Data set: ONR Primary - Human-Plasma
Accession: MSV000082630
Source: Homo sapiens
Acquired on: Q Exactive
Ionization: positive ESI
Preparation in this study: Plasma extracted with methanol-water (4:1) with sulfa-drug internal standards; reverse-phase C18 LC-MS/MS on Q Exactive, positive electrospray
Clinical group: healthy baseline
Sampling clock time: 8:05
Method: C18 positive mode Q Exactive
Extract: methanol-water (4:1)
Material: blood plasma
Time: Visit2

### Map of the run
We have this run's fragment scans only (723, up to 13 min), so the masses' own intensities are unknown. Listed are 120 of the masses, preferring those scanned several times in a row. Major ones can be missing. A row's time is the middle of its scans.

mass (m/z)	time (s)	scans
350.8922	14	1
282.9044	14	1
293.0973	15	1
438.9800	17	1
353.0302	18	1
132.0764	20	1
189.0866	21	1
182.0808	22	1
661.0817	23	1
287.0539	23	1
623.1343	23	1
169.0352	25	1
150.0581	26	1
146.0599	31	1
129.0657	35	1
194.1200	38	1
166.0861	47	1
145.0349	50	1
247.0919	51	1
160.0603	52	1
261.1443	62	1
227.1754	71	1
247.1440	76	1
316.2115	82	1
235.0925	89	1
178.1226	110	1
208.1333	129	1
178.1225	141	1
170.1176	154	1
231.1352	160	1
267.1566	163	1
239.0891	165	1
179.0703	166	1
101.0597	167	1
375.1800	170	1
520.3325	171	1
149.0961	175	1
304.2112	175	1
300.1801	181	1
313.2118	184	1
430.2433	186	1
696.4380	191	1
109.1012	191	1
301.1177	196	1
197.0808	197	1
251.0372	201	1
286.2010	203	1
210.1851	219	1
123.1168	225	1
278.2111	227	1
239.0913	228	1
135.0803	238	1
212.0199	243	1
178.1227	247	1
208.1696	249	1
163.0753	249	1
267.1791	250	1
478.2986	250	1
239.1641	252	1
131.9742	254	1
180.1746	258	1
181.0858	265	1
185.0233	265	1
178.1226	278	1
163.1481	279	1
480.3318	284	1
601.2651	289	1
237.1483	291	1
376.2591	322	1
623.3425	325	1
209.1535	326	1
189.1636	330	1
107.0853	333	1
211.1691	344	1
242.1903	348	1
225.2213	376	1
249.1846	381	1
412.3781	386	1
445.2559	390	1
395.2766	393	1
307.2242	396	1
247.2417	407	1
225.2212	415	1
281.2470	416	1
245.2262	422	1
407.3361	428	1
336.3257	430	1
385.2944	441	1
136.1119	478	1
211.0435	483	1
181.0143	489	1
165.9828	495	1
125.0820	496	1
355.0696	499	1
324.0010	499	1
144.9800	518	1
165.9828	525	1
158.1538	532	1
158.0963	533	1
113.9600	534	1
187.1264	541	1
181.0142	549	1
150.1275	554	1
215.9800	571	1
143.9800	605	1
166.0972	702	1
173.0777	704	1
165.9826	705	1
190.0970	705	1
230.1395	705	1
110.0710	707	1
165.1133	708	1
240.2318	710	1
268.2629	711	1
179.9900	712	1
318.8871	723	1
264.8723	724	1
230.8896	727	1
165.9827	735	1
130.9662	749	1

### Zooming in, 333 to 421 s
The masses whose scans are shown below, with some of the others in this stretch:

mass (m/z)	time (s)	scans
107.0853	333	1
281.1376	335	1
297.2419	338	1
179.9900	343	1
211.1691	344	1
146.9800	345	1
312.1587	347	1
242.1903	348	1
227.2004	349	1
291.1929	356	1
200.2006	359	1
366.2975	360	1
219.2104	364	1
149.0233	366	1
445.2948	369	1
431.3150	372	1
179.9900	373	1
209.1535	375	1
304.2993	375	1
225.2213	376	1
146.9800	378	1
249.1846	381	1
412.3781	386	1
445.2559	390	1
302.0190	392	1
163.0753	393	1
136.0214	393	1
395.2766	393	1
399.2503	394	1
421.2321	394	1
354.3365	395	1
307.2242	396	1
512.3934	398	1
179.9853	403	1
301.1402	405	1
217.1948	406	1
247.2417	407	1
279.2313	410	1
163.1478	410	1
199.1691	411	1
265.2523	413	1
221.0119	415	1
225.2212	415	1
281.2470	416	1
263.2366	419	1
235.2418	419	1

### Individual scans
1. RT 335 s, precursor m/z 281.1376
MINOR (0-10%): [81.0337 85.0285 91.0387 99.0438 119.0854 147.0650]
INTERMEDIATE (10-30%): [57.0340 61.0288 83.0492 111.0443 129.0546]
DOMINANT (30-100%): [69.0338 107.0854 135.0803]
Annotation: Composition C15H21O5+; not identified further.
Peaks:
  147.0650: C6H11O4+
  135.0803: C9H11O+
  129.0546: C6H9O3+
  119.0854: C9H11+
  111.0443: C6H7O2+
  107.0854: C8H11+
  91.0387: C3H7O3+
  85.0285: C4H5O2+
  83.0492: C5H7O+
  69.0338: C4H5O+
  61.0288: C2H5O2+
  57.0340: C3H5O+
Candidates for C15H22O6 [M+H-H2O]+, with the chance of each:
  Cc1ccc(C2OC(CO)C(O)C(C(O)CO)O2)cc1C 27%
  Cc1ccc(C2OCC(O)C(C(O)C(O)CO)O2)cc1C 9%
  Cc1ccc(C2OCC(O)C(C(O)C(O)CO)O2)c(C)c1 7%
  something else 57%

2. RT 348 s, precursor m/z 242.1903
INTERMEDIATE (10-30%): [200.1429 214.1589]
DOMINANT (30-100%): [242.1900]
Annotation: Composition C17H24N+; not identified further.
Peaks:
  242.1900: precursor
  214.1589: C15H20N+ (loss of C2H4)
  200.1429: C14H18N+ (loss of C3H6)

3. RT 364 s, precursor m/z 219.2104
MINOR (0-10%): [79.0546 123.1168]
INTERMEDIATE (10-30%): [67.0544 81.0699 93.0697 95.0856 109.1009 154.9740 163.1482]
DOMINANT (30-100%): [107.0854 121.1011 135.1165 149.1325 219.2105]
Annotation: Composition C16H27+; not identified further.
Peaks:
  219.2105: precursor
  163.1482: C12H19+ (loss of C4H8)
  149.1325: C11H17+ (loss of C5H10)
  135.1165: C10H15+ (loss of C6H12)
  123.1168: C9H15+ (loss of C7H12)
  121.1011: C9H13+ (loss of C7H14)
  109.1009: C8H13+
  107.0854: C8H11+
  95.0856: C7H11+
  93.0697: C7H9+
  81.0699: C6H9+
  79.0546: C6H7+
  67.0544: C5H7+

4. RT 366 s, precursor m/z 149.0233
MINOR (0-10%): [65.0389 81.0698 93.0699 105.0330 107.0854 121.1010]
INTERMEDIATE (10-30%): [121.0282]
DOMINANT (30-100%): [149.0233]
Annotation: Composition C8H5O3+; not identified further.
Peaks:
  149.0233: precursor
  121.0282: C7H5O2+ (loss of CO)
  105.0330: C7H5O+ (loss of CO2)
  65.0389: C5H5+ (loss of C3O3)

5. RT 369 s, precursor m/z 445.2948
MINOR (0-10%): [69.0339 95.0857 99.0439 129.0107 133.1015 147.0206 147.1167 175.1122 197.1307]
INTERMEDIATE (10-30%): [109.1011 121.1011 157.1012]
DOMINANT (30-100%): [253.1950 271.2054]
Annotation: Likely formula C27H40O5 ([M+H]+, ion C27H41O5+).
Peaks:
  271.2054: C19H27O+
  253.1950: C19H25+
  175.1122: C12H15O+
  157.1012: C12H13+
  147.1167: C11H15+
  133.1015: C10H13+
  121.1011: C9H13+
  109.1011: C8H13+
  99.0439: C5H7O2+
  95.0857: C7H11+
  69.0339: C4H5O+

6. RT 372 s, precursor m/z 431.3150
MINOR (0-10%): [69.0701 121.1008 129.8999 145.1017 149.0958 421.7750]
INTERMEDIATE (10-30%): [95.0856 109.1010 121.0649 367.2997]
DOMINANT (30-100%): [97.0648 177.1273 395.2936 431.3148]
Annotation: Composition C27H43O4+; not identified further. Class: Steroids and steroid derivatives.
Peaks:
  431.3148: precursor
  395.2936: C27H39O2+ (loss of 2 H2O)
  367.2997: C26H39O+ (loss of CH2O2 + H2O)
  177.1273: C12H17O+
  149.0958: C10H13O+
  145.1017: C11H13+
  121.1008: C9H13+
  121.0649: C8H9O+
  109.1010: C8H13+
  97.0648: C6H9O+
  95.0856: C7H11+
  69.0701: C5H9+

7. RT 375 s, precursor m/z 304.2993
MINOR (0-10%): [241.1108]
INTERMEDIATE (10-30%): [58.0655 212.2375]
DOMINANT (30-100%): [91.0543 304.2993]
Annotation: Composition C21H38N+; not identified further.
Peaks:
  304.2993: precursor
  212.2375: C14H30N+ (loss of C7H8)
  91.0543: C7H7+
  58.0655: C3H8N+

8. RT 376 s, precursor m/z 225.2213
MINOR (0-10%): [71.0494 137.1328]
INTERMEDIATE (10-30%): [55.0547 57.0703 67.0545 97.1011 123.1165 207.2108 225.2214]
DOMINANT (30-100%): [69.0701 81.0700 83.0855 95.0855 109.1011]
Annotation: Composition C15H29O+; not identified further.
Peaks:
  225.2214: precursor
  207.2108: C15H27+ (loss of H2O)
  137.1328: C10H17+ (loss of C5H12O)
  123.1165: C9H15+
  109.1011: C8H13+
  97.1011: C7H13+
  95.0855: C7H11+
  83.0855: C6H11+
  81.0700: C6H9+
  71.0494: C4H7O+
  69.0701: C5H9+
  67.0545: C5H7+
  57.0703: C4H9+
  55.0547: C4H7+

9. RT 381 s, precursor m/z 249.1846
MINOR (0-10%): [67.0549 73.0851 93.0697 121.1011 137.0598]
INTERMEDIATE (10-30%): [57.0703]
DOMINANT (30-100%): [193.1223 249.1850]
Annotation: Composition C16H25O2+; not identified further.
Peaks:
  249.1850: precursor
  193.1223: C12H17O2+ (loss of C4H8)
  137.0598: C8H9O2+
  121.1011: C9H13+
  93.0697: C7H9+
  67.0549: C5H7+
  57.0703: C4H9+

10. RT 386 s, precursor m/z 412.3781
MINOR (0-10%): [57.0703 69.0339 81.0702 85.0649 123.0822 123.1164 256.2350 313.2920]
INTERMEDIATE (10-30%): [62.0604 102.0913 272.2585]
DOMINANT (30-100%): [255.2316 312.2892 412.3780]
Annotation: Likely formula C25H49NO3 ([M+H]+, ion C25H50NO3+).
Peaks:
  412.3780: precursor
  312.2892: C19H38NO2+
  272.2585: C16H34NO2+
  255.2316: C16H31O2+
  123.1164: C9H15+
  102.0913: C5H12NO+
  85.0649: C5H9O+
  81.0702: C6H9+
  69.0339: C4H5O+
  62.0604: C2H8NO+
  57.0703: C4H9+
Candidates for C25H49NO3 [M+H]+, with the chance of each:
  CCCCCCCCCCCCCC(=O)OCCN1C(C)(C)CC(O)CC1(C)C (in silico) 18%
  something else 82%

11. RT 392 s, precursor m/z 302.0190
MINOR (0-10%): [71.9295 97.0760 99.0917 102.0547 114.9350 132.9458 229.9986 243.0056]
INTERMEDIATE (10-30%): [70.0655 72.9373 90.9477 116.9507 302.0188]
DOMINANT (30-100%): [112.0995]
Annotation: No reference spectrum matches. No confident formula. Fragments with one fitting formula: 97.0760 C5H9N2+, 70.0655 C4H8N+.

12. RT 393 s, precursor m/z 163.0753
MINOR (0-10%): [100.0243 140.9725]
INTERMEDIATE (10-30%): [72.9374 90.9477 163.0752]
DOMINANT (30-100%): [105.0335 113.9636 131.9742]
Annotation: Composition C10H11O2+; not identified further. Some main peaks are unassigned, so the spectrum may be mixed.

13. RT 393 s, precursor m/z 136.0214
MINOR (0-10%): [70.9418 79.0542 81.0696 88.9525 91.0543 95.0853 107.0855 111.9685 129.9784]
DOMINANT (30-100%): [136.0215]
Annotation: Reads as inorganic or metal-containing ion. This scan alone may not settle the call.

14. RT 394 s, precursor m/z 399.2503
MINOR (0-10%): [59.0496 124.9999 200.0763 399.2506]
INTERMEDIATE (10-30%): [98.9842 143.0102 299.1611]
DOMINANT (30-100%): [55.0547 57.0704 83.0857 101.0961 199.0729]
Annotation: [M+H]+ of C18H39O7P: Tri(butoxyethyl)phosphate, CCCCOCCOP(=O)(OCCOCCCC)OCCOCCCC. Class: Organic phosphoric acids and derivatives.
Peaks:
  399.2506: precursor
  299.1611: C12H28O6P+ (piece *OP(=O)(OCCOCCCC)OCCOCCCC)
  199.0729: C6H16O5P+
  143.0102: C2H8O5P+
  124.9999: C2H6O4P+
  101.0961: C6H13O+ (piece *CCOCCCC)
  98.9842: H4O4P+
  83.0857: C6H11+
  59.0496: C3H7O+
  57.0704: C4H9+ (piece *CCCC)
  55.0547: C4H7+
Candidates for C18H39O7P [M+H]+, with the chance of each:
  Tri(butoxyethyl)phosphate, CCCCOCCOP(=O)(OCCOCCCC)OCCOCCCC 97%
  something else 3%

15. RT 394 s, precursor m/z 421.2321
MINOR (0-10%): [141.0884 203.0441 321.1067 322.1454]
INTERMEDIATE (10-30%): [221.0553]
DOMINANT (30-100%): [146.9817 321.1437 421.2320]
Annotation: Elutes with scan 14, and the two masses fit one molecule, C18H39O7P, as [M+H]+ there and [M+Na]+ here. The ion is then C18H39NaO7P+.
Peaks:
  421.2320: precursor
  321.1437: C12H27NaO6P+
  221.0553: C6H15NaO5P+
  203.0441: C6H13NaO4P+
  146.9817: C2H5NaO4P+
Candidates for C18H39O7P [M+Na]+, with the chance of each:
  Tri(butoxyethyl)phosphate, CCCCOCCOP(=O)(OCCOCCCC)OCCOCCCC 17%
  something else 83%

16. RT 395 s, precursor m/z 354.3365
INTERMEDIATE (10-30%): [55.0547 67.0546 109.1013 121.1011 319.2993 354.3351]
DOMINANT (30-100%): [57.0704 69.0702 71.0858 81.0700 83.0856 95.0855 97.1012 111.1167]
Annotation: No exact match. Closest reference: FA 22:1 amide ([M+H]+ 338.3417), shifted by +15.9949 (+O). Ion C22H44NO2+, neutral C22H43NO2. Suggests an extra oxygen (hydroxylated or oxidized form). The link is tentative.
Peaks:
  354.3351: precursor
  319.2993: C22H39O+ (loss of H2O + NH3)
  121.1011: C9H13+
  111.1167: C8H15+
  109.1013: C8H13+
  97.1012: C7H13+
  95.0855: C7H11+
  83.0856: C6H11+
  81.0700: C6H9+
  71.0858: C5H11+
  69.0702: C5H9+
  67.0546: C5H7+
  57.0704: C4H9+
  55.0547: C4H7+

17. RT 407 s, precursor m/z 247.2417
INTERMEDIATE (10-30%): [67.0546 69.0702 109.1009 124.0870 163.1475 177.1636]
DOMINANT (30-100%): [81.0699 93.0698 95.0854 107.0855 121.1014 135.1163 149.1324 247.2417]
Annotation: Composition C18H31+; not identified further.
Peaks:
  247.2417: precursor
  177.1636: C13H21+ (loss of C5H10)
  163.1475: C12H19+ (loss of C6H12)
  149.1324: C11H17+ (loss of C7H14)
  135.1163: C10H15+
  121.1014: C9H13+
  109.1009: C8H13+
  107.0855: C8H11+
  95.0854: C7H11+
  93.0698: C7H9+
  81.0699: C6H9+
  69.0702: C5H9+
  67.0546: C5H7+

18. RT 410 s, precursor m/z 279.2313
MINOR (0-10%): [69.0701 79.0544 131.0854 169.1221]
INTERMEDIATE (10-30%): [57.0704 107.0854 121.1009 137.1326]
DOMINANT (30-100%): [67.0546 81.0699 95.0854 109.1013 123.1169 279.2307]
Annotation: Composition C18H31O2+; not identified further.
Peaks:
  279.2307: precursor
  169.1221: C10H17O2+
  137.1326: C10H17+
  131.0854: C10H11+
  123.1169: C9H15+
  121.1009: C9H13+
  109.1013: C8H13+
  107.0854: C8H11+
  95.0854: C7H11+
  81.0699: C6H9+
  79.0544: C6H7+
  69.0701: C5H9+
  67.0546: C5H7+
  57.0704: C4H9+

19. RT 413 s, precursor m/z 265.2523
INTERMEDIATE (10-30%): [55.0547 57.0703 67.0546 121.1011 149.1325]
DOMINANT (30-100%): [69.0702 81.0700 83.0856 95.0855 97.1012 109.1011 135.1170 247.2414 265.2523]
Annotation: [M+H-H2O]+ of FA 18:1, C18H34O2; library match, given at the level the spectrum supports.
Peaks:
  265.2523: precursor
  247.2414: C18H31+ (loss of H2O)
  149.1325: C11H17+
  135.1170: C10H15+
  121.1011: C9H13+
  109.1011: C8H13+
  97.1012: C7H13+
  95.0855: C7H11+
  83.0856: C6H11+
  81.0700: C6H9+
  69.0702: C5H9+
  67.0546: C5H7+
  57.0703: C4H9+
  55.0547: C4H7+

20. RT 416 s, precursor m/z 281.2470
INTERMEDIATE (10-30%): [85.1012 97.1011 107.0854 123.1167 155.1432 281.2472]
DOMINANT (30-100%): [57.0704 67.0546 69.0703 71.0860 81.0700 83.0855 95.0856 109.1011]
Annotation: Composition C18H33O2+; not identified further.
Peaks:
  281.2472: precursor
  155.1432: C10H19O+
  123.1167: C9H15+
  109.1011: C8H13+
  107.0854: C8H11+
  97.1011: C7H13+
  95.0856: C7H11+
  85.1012: C6H13+
  83.0855: C6H11+
  81.0700: C6H9+
  71.0860: C5H11+
  69.0703: C5H9+
  67.0546: C5H7+
  57.0704: C4H9+

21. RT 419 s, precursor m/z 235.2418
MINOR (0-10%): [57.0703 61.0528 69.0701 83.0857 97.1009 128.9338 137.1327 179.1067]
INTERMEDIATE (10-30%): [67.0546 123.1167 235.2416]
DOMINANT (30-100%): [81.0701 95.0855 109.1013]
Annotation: Composition C17H31+; not identified further.
Peaks:
  235.2416: precursor
  137.1327: C10H17+ (loss of C7H14)
  123.1167: C9H15+
  109.1013: C8H13+
  97.1009: C7H13+
  95.0855: C7H11+
  83.0857: C6H11+
  81.0701: C6H9+
  69.0701: C5H9+
  67.0546: C5H7+
  57.0703: C4H9+
Candidates, with the chance of each:
  heptadeca-8,10-dien-7-ol, CCCCCCC=CC=CC(O)CCCCCC as [M+H-H2O]+ 14%
  heptadeca-9,11-dien-8-ol, CCCCCC=CC=CC(O)CCCCCCC as [M+H-H2O]+ 14%
  heptadeca-7,9-dien-6-ol, CCCCCCCC=CC=CC(O)CCCCC as [M+H-H2O]+ 13%
  3Z,6Z,9Z-Heptadecatriene, CCC=CCC=CCC=CCCCCCCC as [M+H]+ 8%
  something else 51%

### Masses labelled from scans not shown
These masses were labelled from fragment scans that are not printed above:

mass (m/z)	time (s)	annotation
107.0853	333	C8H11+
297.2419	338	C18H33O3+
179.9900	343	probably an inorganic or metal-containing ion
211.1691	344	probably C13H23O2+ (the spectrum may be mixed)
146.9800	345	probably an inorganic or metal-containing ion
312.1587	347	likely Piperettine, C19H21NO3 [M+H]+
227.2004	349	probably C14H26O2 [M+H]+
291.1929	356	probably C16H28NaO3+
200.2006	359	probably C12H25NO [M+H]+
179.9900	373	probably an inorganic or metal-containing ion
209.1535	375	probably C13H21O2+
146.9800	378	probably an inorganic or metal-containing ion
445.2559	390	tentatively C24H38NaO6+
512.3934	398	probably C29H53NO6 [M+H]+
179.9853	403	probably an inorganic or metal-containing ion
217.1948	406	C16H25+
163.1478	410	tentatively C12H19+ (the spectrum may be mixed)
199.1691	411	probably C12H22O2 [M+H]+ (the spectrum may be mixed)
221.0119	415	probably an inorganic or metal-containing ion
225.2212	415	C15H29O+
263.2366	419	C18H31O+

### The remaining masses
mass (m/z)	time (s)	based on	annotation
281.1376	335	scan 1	C15H21O5+
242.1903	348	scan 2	C17H24N+
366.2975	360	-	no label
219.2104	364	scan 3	C16H27+
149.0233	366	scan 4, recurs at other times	C8H5O3+ (perhaps background, or a peak's tail)
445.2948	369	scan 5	probably C27H40O5 [M+H]+
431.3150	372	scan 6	C27H43O4+
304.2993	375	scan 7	C21H38N+
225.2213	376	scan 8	C15H29O+
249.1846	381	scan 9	C16H25O2+
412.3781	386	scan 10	probably C25H49NO3 [M+H]+
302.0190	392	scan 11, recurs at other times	no label (perhaps background, or a peak's tail)
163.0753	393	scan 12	probably C10H11O2+ (the spectrum may be mixed)
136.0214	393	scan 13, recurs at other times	probably an inorganic or metal-containing ion (perhaps background, or a peak's tail)
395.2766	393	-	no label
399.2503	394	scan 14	Tri(butoxyethyl)phosphate, C18H39O7P [M+H]+, usually a lab contaminant
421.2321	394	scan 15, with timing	probably [M+Na]+ of the molecule that gives 399.2503 (Tri(butoxyethyl)phosphate), usually a lab contaminant
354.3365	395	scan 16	probably C22H43NO2 [M+H]+
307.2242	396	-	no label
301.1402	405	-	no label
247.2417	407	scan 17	C18H31+
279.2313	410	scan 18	C18H31O2+
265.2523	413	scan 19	putatively FA 18:1, C18H34O2 [M+H-H2O]+
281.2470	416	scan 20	C18H33O2+
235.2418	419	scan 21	C17H31+

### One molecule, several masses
- At 394 s, 2 masses probably come from one molecule, Tri(butoxyethyl)phosphate (C18H39O7P), usually a lab contaminant: 399.2503 [M+H]+ and 421.2321 [M+Na]+.